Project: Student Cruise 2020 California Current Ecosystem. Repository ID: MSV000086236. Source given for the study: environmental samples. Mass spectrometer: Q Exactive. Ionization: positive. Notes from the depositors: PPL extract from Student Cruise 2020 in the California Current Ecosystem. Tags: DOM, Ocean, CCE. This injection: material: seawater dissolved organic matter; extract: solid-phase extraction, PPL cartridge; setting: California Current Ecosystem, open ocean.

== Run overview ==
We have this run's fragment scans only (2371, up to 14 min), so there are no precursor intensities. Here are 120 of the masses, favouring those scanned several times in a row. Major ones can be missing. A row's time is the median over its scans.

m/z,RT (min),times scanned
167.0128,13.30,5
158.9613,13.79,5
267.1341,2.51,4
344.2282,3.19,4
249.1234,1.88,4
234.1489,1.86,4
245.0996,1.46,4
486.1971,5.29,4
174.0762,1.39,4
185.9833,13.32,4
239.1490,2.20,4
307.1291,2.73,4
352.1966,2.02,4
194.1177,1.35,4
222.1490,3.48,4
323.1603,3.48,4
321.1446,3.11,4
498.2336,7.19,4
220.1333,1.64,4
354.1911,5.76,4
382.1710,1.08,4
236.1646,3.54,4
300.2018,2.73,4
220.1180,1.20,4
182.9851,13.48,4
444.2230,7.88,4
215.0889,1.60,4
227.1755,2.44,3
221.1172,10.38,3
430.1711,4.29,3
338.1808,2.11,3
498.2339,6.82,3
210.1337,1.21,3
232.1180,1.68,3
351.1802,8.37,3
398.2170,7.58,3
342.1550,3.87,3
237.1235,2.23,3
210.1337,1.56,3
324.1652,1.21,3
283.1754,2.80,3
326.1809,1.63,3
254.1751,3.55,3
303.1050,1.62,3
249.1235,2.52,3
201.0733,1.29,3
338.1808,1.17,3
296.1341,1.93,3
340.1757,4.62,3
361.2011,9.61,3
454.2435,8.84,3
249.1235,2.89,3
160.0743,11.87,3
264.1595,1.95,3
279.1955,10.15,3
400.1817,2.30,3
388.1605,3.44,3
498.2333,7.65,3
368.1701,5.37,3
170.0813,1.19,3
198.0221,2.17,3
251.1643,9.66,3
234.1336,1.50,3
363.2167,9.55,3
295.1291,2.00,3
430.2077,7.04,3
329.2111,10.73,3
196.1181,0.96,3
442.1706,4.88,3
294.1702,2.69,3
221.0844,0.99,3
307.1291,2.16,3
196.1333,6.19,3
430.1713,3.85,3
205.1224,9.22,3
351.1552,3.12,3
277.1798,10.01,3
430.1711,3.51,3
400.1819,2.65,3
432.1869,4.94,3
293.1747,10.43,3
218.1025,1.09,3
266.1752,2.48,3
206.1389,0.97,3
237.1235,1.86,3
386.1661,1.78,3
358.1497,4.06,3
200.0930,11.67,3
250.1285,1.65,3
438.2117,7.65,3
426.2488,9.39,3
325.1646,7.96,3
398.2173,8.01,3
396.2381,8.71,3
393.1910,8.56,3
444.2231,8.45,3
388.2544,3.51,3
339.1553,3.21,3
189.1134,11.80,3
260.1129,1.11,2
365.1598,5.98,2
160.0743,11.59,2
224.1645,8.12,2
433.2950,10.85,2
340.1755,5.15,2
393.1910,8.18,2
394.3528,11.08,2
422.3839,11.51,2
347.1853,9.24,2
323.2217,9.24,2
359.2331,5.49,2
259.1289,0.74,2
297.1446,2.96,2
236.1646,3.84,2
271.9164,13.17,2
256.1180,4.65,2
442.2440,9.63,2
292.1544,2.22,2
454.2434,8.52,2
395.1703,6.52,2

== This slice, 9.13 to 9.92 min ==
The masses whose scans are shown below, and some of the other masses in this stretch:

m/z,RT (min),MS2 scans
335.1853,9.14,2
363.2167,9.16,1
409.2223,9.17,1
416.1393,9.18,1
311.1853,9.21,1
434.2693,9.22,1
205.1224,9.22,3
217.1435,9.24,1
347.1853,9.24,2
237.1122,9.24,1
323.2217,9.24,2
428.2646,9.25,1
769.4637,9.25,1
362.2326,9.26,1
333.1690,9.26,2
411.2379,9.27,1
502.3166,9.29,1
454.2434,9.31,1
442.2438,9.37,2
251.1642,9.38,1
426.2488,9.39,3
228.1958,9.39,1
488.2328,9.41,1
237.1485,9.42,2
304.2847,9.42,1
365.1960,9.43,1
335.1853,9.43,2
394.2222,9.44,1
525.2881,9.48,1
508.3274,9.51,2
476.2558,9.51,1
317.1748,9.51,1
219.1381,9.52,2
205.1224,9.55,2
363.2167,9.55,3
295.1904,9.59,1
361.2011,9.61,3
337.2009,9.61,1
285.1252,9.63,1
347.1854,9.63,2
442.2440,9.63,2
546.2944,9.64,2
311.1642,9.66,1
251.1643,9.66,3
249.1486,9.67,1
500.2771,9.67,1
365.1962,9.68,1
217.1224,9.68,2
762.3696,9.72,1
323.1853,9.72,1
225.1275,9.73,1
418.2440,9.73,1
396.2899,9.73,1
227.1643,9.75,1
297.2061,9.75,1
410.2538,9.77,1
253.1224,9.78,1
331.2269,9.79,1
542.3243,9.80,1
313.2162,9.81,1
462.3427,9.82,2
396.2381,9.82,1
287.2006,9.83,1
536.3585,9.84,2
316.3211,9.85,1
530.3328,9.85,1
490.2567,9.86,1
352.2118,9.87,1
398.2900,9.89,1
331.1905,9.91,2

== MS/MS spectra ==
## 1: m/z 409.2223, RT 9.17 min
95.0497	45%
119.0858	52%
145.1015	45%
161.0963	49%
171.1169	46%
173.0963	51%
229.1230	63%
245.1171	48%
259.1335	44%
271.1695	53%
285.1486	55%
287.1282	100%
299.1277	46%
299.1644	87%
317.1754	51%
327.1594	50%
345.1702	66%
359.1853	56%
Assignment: C22H33O7+; most likely C22H32O7 as [M+H]+. No structure assigned. Estimated probability 0.87.
Peaks:
  359.1853: C21H27O5+
  345.1702: C20H25O5+
  327.1594: C20H23O4+
  317.1754: C19H25O4+ loss of C3H8O3
  299.1644: C19H23O3+
  271.1695: C18H23O2+
  259.1335: C16H19O3+
  245.1171: C15H17O3+
  229.1230: C15H17O2+
  173.0963: C12H13O+
  171.1169: C13H15+
  161.0963: C11H13O+
  119.0858: C9H11+
  95.0497: C6H7O+

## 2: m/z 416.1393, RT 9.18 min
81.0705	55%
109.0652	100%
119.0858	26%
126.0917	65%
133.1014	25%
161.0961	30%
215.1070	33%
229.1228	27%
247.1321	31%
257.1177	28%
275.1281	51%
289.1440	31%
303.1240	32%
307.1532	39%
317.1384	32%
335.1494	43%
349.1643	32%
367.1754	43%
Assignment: By mass alone: 133.1014 C10H13+, 126.0917 C7H12NO+, 119.0858 C9H11+, 109.0652 C7H9O+, 81.0705 C6H9+.

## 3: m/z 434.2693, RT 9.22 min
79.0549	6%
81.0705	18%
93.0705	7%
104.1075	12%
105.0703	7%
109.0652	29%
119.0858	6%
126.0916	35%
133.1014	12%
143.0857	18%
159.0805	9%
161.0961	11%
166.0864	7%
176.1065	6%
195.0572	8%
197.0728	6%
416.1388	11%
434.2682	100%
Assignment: By mass alone: 143.0857 C11H11+, 133.1014 C10H13+, 126.0916 C7H12NO+, 119.0858 C9H11+, 109.0652 C7H9O+, 105.0703 C8H9+, 104.1075 C5H14NO+, 93.0705 C7H9+, 81.0705 C6H9+, 79.0549 C6H7+.

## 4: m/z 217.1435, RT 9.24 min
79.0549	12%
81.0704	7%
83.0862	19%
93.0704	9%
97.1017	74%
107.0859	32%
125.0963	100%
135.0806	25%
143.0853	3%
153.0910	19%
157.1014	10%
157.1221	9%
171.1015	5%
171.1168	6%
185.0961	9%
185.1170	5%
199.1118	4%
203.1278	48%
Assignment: [M+H]+ of C11H20O4, probably Dimethyl azelate, COC(=O)CCCCCCCC(=O)OC. Estimated probability 0.71. Class: Fatty Acyls.
Possible structures for C11H20O4 [M+H]+ (probability):
  Dimethyl azelate, COC(=O)CCCCCCCC(=O)OC, p=0.71
  10-Methoxy-10-oxodecanoic acid, COC(=O)CCCCCCCCC(=O)O, p=0.04
  something else, p=0.25
Peaks:
  203.1278: C10H19O4+ loss of CH2
  185.1170: C10H17O3+ loss of CH4O
  171.1015: C9H15O3+ loss of C2H6O
  157.1221: C9H17O2+ (piece *CCCCCCCC(=O)OC)
  153.0910: C9H13O2+
  135.0806: C9H11O+
  125.0963: C8H13O+ loss of C3H8O3
  107.0859: C8H11+
  97.1017: C7H13+
  93.0704: C7H9+
  83.0862: C6H11+
  81.0704: C6H9+
  79.0549: C6H7+

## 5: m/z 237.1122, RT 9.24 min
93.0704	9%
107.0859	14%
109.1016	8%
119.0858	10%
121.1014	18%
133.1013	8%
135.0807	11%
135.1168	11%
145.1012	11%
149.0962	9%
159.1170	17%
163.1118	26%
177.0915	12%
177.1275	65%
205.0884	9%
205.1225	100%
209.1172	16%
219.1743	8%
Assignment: Composition C13H17O4+; not identified further. Estimated probability 0.99.
Peaks:
  209.1172: C12H17O3+ loss of CO
  177.0915: C11H13O2+ loss of C2H4O2
  163.1118: C11H15O+ loss of C2H2O3
  159.1170: C12H15+ loss of CH2O4
  149.0962: C10H13O+ loss of C3H4O3
  135.1168: C10H15+
  135.0807: C9H11O+
  133.1013: C10H13+
  121.1014: C9H13+
  119.0858: C9H11+
  109.1016: C8H13+
  107.0859: C8H11+
  93.0704: C7H9+

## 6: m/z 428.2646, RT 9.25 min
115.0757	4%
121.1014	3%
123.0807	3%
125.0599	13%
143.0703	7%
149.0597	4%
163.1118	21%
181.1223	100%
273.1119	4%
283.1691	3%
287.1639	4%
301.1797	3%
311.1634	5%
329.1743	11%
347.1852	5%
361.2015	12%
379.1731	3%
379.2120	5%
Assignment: C22H38NO7+; most likely C22H34O7 as [M+NH4]+. No structure assigned. Estimated probability 0.88.
Peaks:
  379.2120: C21H31O6+
  361.2015: C21H29O5+
  181.1223: C11H17O2+
  163.1118: C11H15O+
  143.0703: C7H11O3+
  125.0599: C7H9O2+
  115.0757: C6H11O2+

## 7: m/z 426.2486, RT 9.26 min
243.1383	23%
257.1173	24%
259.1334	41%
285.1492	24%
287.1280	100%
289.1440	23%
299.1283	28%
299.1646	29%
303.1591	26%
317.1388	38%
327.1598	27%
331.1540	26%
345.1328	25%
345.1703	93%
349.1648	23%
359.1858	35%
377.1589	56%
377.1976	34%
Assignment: C22H36NO7+; most likely C22H32O7 as [M+NH4]+. No structure assigned. Estimated probability 0.92.
Peaks:
  377.1976: C21H29O6+
  359.1858: C21H27O5+
  349.1648: C19H25O6+
  345.1703: C20H25O5+
  331.1540: C19H23O5+
  327.1598: C20H23O4+
  299.1646: C19H23O3+

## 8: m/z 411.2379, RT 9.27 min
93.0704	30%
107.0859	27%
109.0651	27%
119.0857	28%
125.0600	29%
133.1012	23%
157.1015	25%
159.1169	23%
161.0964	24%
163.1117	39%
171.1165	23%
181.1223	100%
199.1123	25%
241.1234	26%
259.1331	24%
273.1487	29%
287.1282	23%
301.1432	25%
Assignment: C22H35O7+; most likely C22H34O7 as [M+H]+. No structure assigned. Estimated probability 0.82.
Peaks:
  199.1123: C14H15O+
  181.1223: C11H17O2+
  171.1165: C13H15+
  163.1117: C11H15O+
  161.0964: C11H13O+
  159.1169: C12H15+
  157.1015: C12H13+
  133.1012: C10H13+
  125.0600: C7H9O2+
  119.0857: C9H11+
  109.0651: C7H9O+
  107.0859: C8H11+
  93.0704: C7H9+

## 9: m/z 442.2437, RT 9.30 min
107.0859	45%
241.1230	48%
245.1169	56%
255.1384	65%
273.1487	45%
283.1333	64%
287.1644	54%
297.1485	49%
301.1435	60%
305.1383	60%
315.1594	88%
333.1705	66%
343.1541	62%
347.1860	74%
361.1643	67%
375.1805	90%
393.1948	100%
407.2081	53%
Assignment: C22H36NO8+; most likely C22H32O8 as [M+NH4]+. No structure assigned. Estimated probability 0.96.
Peaks:
  407.2081: C22H31O7+ loss of H2O + NH3
  375.1805: C21H27O6+
  347.1860: C20H27O5+
  343.1541: C20H23O5+
  333.1705: C19H25O5+
  315.1594: C19H23O4+
  297.1485: C19H21O3+
  241.1230: C16H17O2+
  107.0859: C8H11+

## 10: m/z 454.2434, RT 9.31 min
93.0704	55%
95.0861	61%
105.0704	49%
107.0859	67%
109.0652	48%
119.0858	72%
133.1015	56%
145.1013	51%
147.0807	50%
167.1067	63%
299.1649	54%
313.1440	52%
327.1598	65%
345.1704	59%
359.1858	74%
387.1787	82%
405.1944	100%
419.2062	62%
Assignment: C23H36NO8+; most likely C23H32O8 as [M+NH4]+. No structure assigned. Estimated probability 0.94.
Peaks:
  359.1858: C21H27O5+
  345.1704: C20H25O5+
  327.1598: C20H23O4+
  167.1067: C10H15O2+
  147.0807: C10H11O+
  133.1015: C10H13+
  119.0858: C9H11+
  109.0652: C7H9O+
  107.0859: C8H11+
  105.0704: C8H9+
  95.0861: C7H11+
  93.0704: C7H9+

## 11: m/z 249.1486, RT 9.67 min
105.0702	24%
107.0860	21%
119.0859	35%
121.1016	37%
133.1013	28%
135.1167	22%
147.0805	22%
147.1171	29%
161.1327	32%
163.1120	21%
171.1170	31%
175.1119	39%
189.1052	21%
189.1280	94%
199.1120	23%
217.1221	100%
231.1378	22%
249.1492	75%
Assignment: Composition C15H21O3+; not identified further. Estimated probability 1.00.
Peaks:
  249.1492: C15H21O3+ precursor
  231.1378: C15H19O2+ loss of H2O
  217.1221: C14H17O2+ loss of CH4O
  199.1120: C14H15O+
  189.1280: C13H17O+ loss of C2H4O2
  175.1119: C12H15O+ loss of C3H6O2
  171.1170: C13H15+ loss of C2H6O3
  163.1120: C11H15O+ loss of C4H6O2
  161.1327: C12H17+ loss of C3H4O3
  147.1171: C11H15+
  147.0805: C10H11O+
  135.1167: C10H15+
  133.1013: C10H13+
  121.1016: C9H13+
  119.0859: C9H11+
  107.0860: C8H11+
  105.0702: C8H9+

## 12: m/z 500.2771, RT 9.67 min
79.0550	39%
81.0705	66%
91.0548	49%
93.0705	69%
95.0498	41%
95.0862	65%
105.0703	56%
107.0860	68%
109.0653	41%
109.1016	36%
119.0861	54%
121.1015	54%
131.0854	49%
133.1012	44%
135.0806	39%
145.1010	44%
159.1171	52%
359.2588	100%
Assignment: lysophosphatidylethanolamine; LPE 20:5; C25H42NO7P; [M+H]+.
Peaks:
  359.2588: C23H35O3+
  159.1171: C12H15+
  135.0806: C9H11O+
  133.1012: C10H13+
  131.0854: C10H11+
  121.1015: C9H13+
  119.0861: C9H11+
  109.1016: C8H13+
  109.0653: C7H9O+
  107.0860: C8H11+
  105.0703: C8H9+
  95.0862: C7H11+
  95.0498: C6H7O+
  93.0705: C7H9+
  91.0548: C7H7+
  81.0705: C6H9+
  79.0550: C6H7+

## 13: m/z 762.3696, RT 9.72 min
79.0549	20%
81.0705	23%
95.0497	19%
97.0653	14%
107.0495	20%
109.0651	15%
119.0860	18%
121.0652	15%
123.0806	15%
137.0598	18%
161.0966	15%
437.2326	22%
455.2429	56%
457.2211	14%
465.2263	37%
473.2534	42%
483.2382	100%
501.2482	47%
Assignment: By mass alone: 123.0806 C8H11O+, 121.0652 C8H9O+, 119.0860 C9H11+, 109.0651 C7H9O+, 107.0495 C7H7O+, 97.0653 C6H9O+, 95.0497 C6H7O+, 81.0705 C6H9+, 79.0549 C6H7+.

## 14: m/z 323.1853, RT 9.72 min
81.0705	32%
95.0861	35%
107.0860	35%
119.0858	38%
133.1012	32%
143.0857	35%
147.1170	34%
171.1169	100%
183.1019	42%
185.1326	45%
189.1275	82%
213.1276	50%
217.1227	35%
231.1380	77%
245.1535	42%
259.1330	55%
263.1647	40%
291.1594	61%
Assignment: Composition C18H27O5+; not identified further. Estimated probability 1.00.
Peaks:
  291.1594: C17H23O4+ loss of CH4O
  263.1647: C16H23O3+ loss of C2H4O2
  259.1330: C16H19O3+
  245.1535: C16H21O2+ loss of C2H6O3
  231.1380: C15H19O2+ loss of C3H8O3
  217.1227: C14H17O2+
  213.1276: C15H17O+
  189.1275: C13H17O+
  185.1326: C14H17+
  183.1019: C10H15O3+
  171.1169: C13H15+
  147.1170: C11H15+
  143.0857: C11H11+
  133.1012: C10H13+
  119.0858: C9H11+
  107.0860: C8H11+
  95.0861: C7H11+
  81.0705: C6H9+

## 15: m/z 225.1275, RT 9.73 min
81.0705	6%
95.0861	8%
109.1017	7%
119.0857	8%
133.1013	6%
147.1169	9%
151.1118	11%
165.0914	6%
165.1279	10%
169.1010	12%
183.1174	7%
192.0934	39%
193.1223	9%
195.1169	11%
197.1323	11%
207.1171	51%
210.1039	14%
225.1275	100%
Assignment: Composition C16H17O+; not identified further. Estimated probability 0.99.
Peaks:
  225.1275: C16H17O+ precursor
  210.1039: C15H14O+•
  207.1171: C16H15+ loss of H2O
  197.1323: C15H17+ loss of CO
  195.1169: C15H15+ loss of CH2O
  192.0934: C15H12+•
  183.1174: C14H15+ loss of C2H2O
  169.1010: C13H13+ loss of C3H4O
  133.1013: C10H13+ loss of C6H4O
  119.0857: C9H11+
  109.1017: C8H13+
  95.0861: C7H11+
  81.0705: C6H9+

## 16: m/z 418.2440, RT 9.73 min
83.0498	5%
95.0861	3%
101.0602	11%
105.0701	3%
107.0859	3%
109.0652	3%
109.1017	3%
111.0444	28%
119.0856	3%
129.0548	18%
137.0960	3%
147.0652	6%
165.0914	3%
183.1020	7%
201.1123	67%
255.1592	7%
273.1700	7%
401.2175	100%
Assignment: Composition C20H36NO8+; not identified further. Estimated probability 1.00.
Peaks:
  401.2175: C20H33O8+ loss of NH3
  273.1700: C14H25O5+
  255.1592: C14H23O4+
  201.1123: C10H17O4+
  183.1020: C10H15O3+
  147.0652: C6H11O4+
  129.0548: C6H9O3+
  111.0444: C6H7O2+
  101.0602: C5H9O2+
  83.0498: C5H7O+

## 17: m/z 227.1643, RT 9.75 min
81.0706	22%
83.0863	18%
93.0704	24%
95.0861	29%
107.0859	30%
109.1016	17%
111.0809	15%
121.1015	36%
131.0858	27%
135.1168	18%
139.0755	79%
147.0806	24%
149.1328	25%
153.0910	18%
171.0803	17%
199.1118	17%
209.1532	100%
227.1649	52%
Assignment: C13H23O3+; most likely C13H22O3 as [M+H]+. No structure assigned. Estimated probability 0.89.
Peaks:
  227.1649: C13H23O3+ precursor
  153.0910: C9H13O2+ loss of C4H10O
  149.1328: C11H17+ loss of C2H6O3
  147.0806: C10H11O+
  139.0755: C8H11O2+ loss of C5H12O
  135.1168: C10H15+ loss of C3H8O3
  131.0858: C10H11+
  121.1015: C9H13+
  111.0809: C7H11O+
  109.1016: C8H13+
  107.0859: C8H11+
  95.0861: C7H11+
  93.0704: C7H9+
  83.0863: C6H11+
  81.0706: C6H9+

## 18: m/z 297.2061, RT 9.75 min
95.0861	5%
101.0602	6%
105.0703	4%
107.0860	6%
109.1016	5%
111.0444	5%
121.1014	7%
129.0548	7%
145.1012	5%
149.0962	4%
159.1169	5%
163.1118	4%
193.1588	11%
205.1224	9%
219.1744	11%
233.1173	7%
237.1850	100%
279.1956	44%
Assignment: Composition C17H29O4+; not identified further. Estimated probability 0.99.
Peaks:
  279.1956: C17H27O3+ loss of H2O
  237.1850: C15H25O2+ loss of C2H4O2
  219.1744: C15H23O+ loss of C2H6O3
  193.1588: C13H21O+
  163.1118: C11H15O+
  159.1169: C12H15+
  149.0962: C10H13O+
  129.0548: C6H9O3+
  121.1014: C9H13+
  111.0444: C6H7O2+
  109.1016: C8H13+
  107.0860: C8H11+
  105.0703: C8H9+
  101.0602: C5H9O2+
  95.0861: C7H11+

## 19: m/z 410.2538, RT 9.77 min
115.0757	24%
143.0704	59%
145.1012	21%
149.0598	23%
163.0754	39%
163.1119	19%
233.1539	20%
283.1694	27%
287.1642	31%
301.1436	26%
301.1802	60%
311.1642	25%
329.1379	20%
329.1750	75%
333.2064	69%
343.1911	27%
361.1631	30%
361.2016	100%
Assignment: C22H36NO6+; most likely C22H32O6 as [M+NH4]+. No structure assigned. Estimated probability 0.99.
Peaks:
  361.2016: C21H29O5+
  343.1911: C21H27O4+
  333.2064: C20H29O4+ loss of C2H7NO2
  329.1750: C20H25O4+
  311.1642: C20H23O3+
  301.1802: C19H25O3+
  283.1694: C19H23O2+
  233.1539: C15H21O2+
  163.1119: C11H15O+
  163.0754: C10H11O2+
  149.0598: C9H9O2+
  143.0704: C7H11O3+
  115.0757: C6H11O2+

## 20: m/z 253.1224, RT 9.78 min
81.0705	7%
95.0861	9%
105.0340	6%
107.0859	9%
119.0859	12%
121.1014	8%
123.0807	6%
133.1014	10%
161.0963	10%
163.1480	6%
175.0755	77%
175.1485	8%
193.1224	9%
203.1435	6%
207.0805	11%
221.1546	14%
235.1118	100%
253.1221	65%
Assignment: Composition C17H17O2+; not identified further. Estimated probability 1.00.
Peaks:
  253.1221: C17H17O2+ precursor
  235.1118: C17H15O+ loss of H2O
  207.0805: C15H11O+ loss of C2H6O
  175.0755: C11H11O2+ loss of C6H6
  161.0963: C11H13O+ loss of C6H4O
  133.1014: C10H13+
  123.0807: C8H11O+
  121.1014: C9H13+
  119.0859: C9H11+
  107.0859: C8H11+
  105.0340: C7H5O+
  95.0861: C7H11+
  81.0705: C6H9+

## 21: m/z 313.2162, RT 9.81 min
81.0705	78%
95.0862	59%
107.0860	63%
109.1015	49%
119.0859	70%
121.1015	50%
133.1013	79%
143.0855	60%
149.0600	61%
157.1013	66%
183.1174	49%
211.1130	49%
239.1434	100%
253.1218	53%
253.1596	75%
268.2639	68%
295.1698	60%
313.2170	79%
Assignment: [M+H]+ of C21H28O2; probably dydrogesterone, CC(=O)C1CCC2C3C=CC4=CC(=O)CCC4(C)C3CCC12C or a near isomer. Estimated probability 0.80.
Possible structures for C21H28O2 [M+H]+ (probability):
  dydrogesterone, CC(=O)C1CCC2C3C=CC4=CC(=O)CCC4(C)C3CCC12C, p=0.45
  CC(=O)C=C(C)C=CC=C(C)C=CC1=C(C)C(=O)CCC1(C)C, p=0.07
  CC(C=CC=C(C)C=CC1=C(C)C(=O)C(C)CC1(C)C)=CC=O (in silico), p=0.06
  CC(C=CC=C(C)C=CC1=C(C)C(C=O)CCC1(C)C)=CC=O (in silico), p=0.03
  something else, p=0.39
Peaks:
  313.2170: C21H29O2+ precursor
  253.1596: C18H21O+ loss of C3H8O
  239.1434: C17H19O+ loss of C4H10O
  211.1130: C15H15O+
  183.1174: C14H15+
  157.1013: C12H13+
  149.0600: C9H9O2+
  143.0855: C11H11+
  133.1013: C10H13+
  121.1015: C9H13+
  119.0859: C9H11+
  109.1015: C8H13+
  107.0860: C8H11+
  95.0862: C7H11+
  81.0705: C6H9+

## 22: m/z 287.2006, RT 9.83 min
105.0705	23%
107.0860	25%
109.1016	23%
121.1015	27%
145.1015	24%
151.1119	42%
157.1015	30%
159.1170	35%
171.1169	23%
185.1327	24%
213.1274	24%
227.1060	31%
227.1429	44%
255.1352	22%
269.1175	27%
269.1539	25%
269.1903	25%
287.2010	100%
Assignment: Composition C19H27O2+; not identified further. Estimated probability 1.00.
Peaks:
  287.2010: C19H27O2+ precursor
  269.1903: C19H25O+ loss of H2O
  227.1429: C16H19O+ loss of C3H8O
  213.1274: C15H17O+ loss of C4H10O
  185.1327: C14H17+
  171.1169: C13H15+
  159.1170: C12H15+
  157.1015: C12H13+
  151.1119: C10H15O+
  121.1015: C9H13+
  109.1016: C8H13+
  107.0860: C8H11+
  105.0705: C8H9+

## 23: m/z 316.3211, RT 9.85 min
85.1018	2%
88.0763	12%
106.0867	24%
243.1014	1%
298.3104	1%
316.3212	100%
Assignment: Composition C19H42NO2+; not identified further. Estimated probability 1.00.
Peaks:
  316.3212: C19H42NO2+ precursor
  298.3104: C19H40NO+ loss of H2O
  85.1018: C6H13+

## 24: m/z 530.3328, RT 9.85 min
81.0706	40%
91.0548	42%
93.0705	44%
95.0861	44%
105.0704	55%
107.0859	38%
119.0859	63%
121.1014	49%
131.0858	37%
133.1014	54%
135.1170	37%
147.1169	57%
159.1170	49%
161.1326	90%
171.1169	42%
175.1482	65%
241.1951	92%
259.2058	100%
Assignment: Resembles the [M+NH4]+ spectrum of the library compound (C=C1C(OC2OC(CO)C(O)C(O)C2O)CC2C(C)(C)C(O)CCC2(C)C1CCC(C)=CCO, m/z 502.3374); the precursor differs by +CO. So [M+NH4]+ of C27H44O9. The formula is firmer than the structure.
Peaks:
  241.1951: C18H25+
  175.1482: C13H19+
  171.1169: C13H15+
  161.1326: C12H17+
  159.1170: C12H15+
  147.1169: C11H15+
  135.1170: C10H15+
  133.1014: C10H13+
  131.0858: C10H11+
  121.1014: C9H13+
  119.0859: C9H11+
  107.0859: C8H11+
  105.0704: C8H9+
  95.0861: C7H11+
  93.0705: C7H9+
  91.0548: C7H7+
  81.0706: C6H9+

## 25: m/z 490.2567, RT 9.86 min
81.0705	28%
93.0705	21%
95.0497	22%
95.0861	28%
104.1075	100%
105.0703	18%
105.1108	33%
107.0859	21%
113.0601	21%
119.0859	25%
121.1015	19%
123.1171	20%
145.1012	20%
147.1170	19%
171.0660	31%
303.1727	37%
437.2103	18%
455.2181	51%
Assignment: By mass alone: 171.0660 C8H11O4+, 147.1170 C11H15+, 123.1171 C9H15+, 121.1015 C9H13+, 119.0859 C9H11+, 113.0601 C6H9O2+, 107.0859 C8H11+, 105.0703 C8H9+, 104.1075 C5H14NO+, 95.0861 C7H11+, 95.0497 C6H7O+, 93.0705 C7H9+, 81.0705 C6H9+.

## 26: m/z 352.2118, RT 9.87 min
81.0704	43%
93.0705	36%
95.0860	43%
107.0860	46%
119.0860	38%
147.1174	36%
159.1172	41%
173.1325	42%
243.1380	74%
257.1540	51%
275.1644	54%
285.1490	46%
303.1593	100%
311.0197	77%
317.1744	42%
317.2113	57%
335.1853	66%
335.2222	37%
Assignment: C19H30NO5+; most likely C19H26O5 as [M+NH4]+. No structure assigned. Estimated probability 0.94.
Peaks:
  335.1853: C19H27O5+ loss of NH3
  303.1593: C18H23O4+
  285.1490: C18H21O3+
  275.1644: C17H23O3+ loss of C2H7NO2
  257.1540: C17H21O2+
  243.1380: C16H19O2+
  173.1325: C13H17+
  159.1172: C12H15+
  147.1174: C11H15+
  119.0860: C9H11+
  107.0860: C8H11+
  95.0860: C7H11+
  93.0705: C7H9+
  81.0704: C6H9+

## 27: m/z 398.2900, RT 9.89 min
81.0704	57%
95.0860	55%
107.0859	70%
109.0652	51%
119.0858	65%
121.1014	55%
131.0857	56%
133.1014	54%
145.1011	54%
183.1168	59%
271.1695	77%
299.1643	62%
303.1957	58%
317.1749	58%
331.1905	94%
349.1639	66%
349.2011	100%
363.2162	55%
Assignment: C22H40NO5+; most likely C22H36O5 as [M+NH4]+. No structure assigned. Estimated probability 0.92.
Peaks:
  303.1957: C19H27O3+
  183.1168: C14H15+
  133.1014: C10H13+
  131.0857: C10H11+
  121.1014: C9H13+
  119.0858: C9H11+
  109.0652: C7H9O+
  107.0859: C8H11+
  95.0860: C7H11+
  81.0704: C6H9+

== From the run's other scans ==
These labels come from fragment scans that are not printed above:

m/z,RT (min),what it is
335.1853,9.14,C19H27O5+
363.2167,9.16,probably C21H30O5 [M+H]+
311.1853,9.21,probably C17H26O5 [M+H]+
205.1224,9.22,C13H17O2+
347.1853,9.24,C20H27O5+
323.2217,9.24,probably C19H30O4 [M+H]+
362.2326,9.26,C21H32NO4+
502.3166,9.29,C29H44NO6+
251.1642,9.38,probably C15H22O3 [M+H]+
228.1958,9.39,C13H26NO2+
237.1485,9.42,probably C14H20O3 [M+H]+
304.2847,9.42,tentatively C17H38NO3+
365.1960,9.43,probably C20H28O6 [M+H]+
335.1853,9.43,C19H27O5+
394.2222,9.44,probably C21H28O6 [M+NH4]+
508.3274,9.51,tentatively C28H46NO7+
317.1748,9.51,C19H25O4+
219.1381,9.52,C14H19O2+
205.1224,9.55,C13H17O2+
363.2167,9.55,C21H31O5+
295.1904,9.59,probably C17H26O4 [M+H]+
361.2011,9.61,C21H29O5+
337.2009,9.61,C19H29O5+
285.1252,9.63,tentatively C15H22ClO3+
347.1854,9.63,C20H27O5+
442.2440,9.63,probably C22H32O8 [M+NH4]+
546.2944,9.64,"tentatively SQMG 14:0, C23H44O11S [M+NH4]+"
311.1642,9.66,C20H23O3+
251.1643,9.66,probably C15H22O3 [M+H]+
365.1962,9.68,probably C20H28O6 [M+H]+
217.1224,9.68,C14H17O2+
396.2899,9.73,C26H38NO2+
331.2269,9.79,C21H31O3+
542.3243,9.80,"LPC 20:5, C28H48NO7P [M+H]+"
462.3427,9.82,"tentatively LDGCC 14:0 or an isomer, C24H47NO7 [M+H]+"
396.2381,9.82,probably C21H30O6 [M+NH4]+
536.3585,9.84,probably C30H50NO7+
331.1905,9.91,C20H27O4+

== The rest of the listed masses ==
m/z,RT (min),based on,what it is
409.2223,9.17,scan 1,probably C22H32O7 [M+H]+
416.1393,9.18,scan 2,not assigned
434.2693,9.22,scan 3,not assigned
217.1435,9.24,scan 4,"likely Dimethyl azelate, C11H20O4 [M+H]+"
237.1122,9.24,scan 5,C13H17O4+
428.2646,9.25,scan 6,probably C22H34O7 [M+NH4]+
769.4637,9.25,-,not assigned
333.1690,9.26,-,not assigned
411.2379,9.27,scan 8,probably C22H34O7 [M+H]+
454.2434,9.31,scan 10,probably C23H32O8 [M+NH4]+
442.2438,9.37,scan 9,probably C22H32O8 [M+NH4]+
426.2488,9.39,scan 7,probably C22H32O7 [M+NH4]+
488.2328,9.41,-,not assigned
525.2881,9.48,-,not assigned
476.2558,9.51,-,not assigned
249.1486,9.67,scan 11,C15H21O3+
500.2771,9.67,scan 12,"LPE 20:5, C25H42NO7P [M+H]+"
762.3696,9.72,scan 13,not assigned
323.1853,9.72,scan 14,C18H27O5+
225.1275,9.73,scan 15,C16H17O+
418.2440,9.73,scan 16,C20H36NO8+
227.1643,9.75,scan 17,probably C13H22O3 [M+H]+
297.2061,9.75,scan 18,C17H29O4+
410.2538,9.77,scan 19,probably C22H32O6 [M+NH4]+
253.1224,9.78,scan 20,C17H17O2+
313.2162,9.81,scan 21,"likely dydrogesterone or an isomer, C21H28O2 [M+H]+"
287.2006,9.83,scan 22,C19H27O2+
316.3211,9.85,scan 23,C19H42NO2+
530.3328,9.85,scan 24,probably C27H44O9 [M+NH4]+
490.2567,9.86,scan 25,not assigned
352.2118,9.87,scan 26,probably C19H26O5 [M+NH4]+
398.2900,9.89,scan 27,probably C22H36O5 [M+NH4]+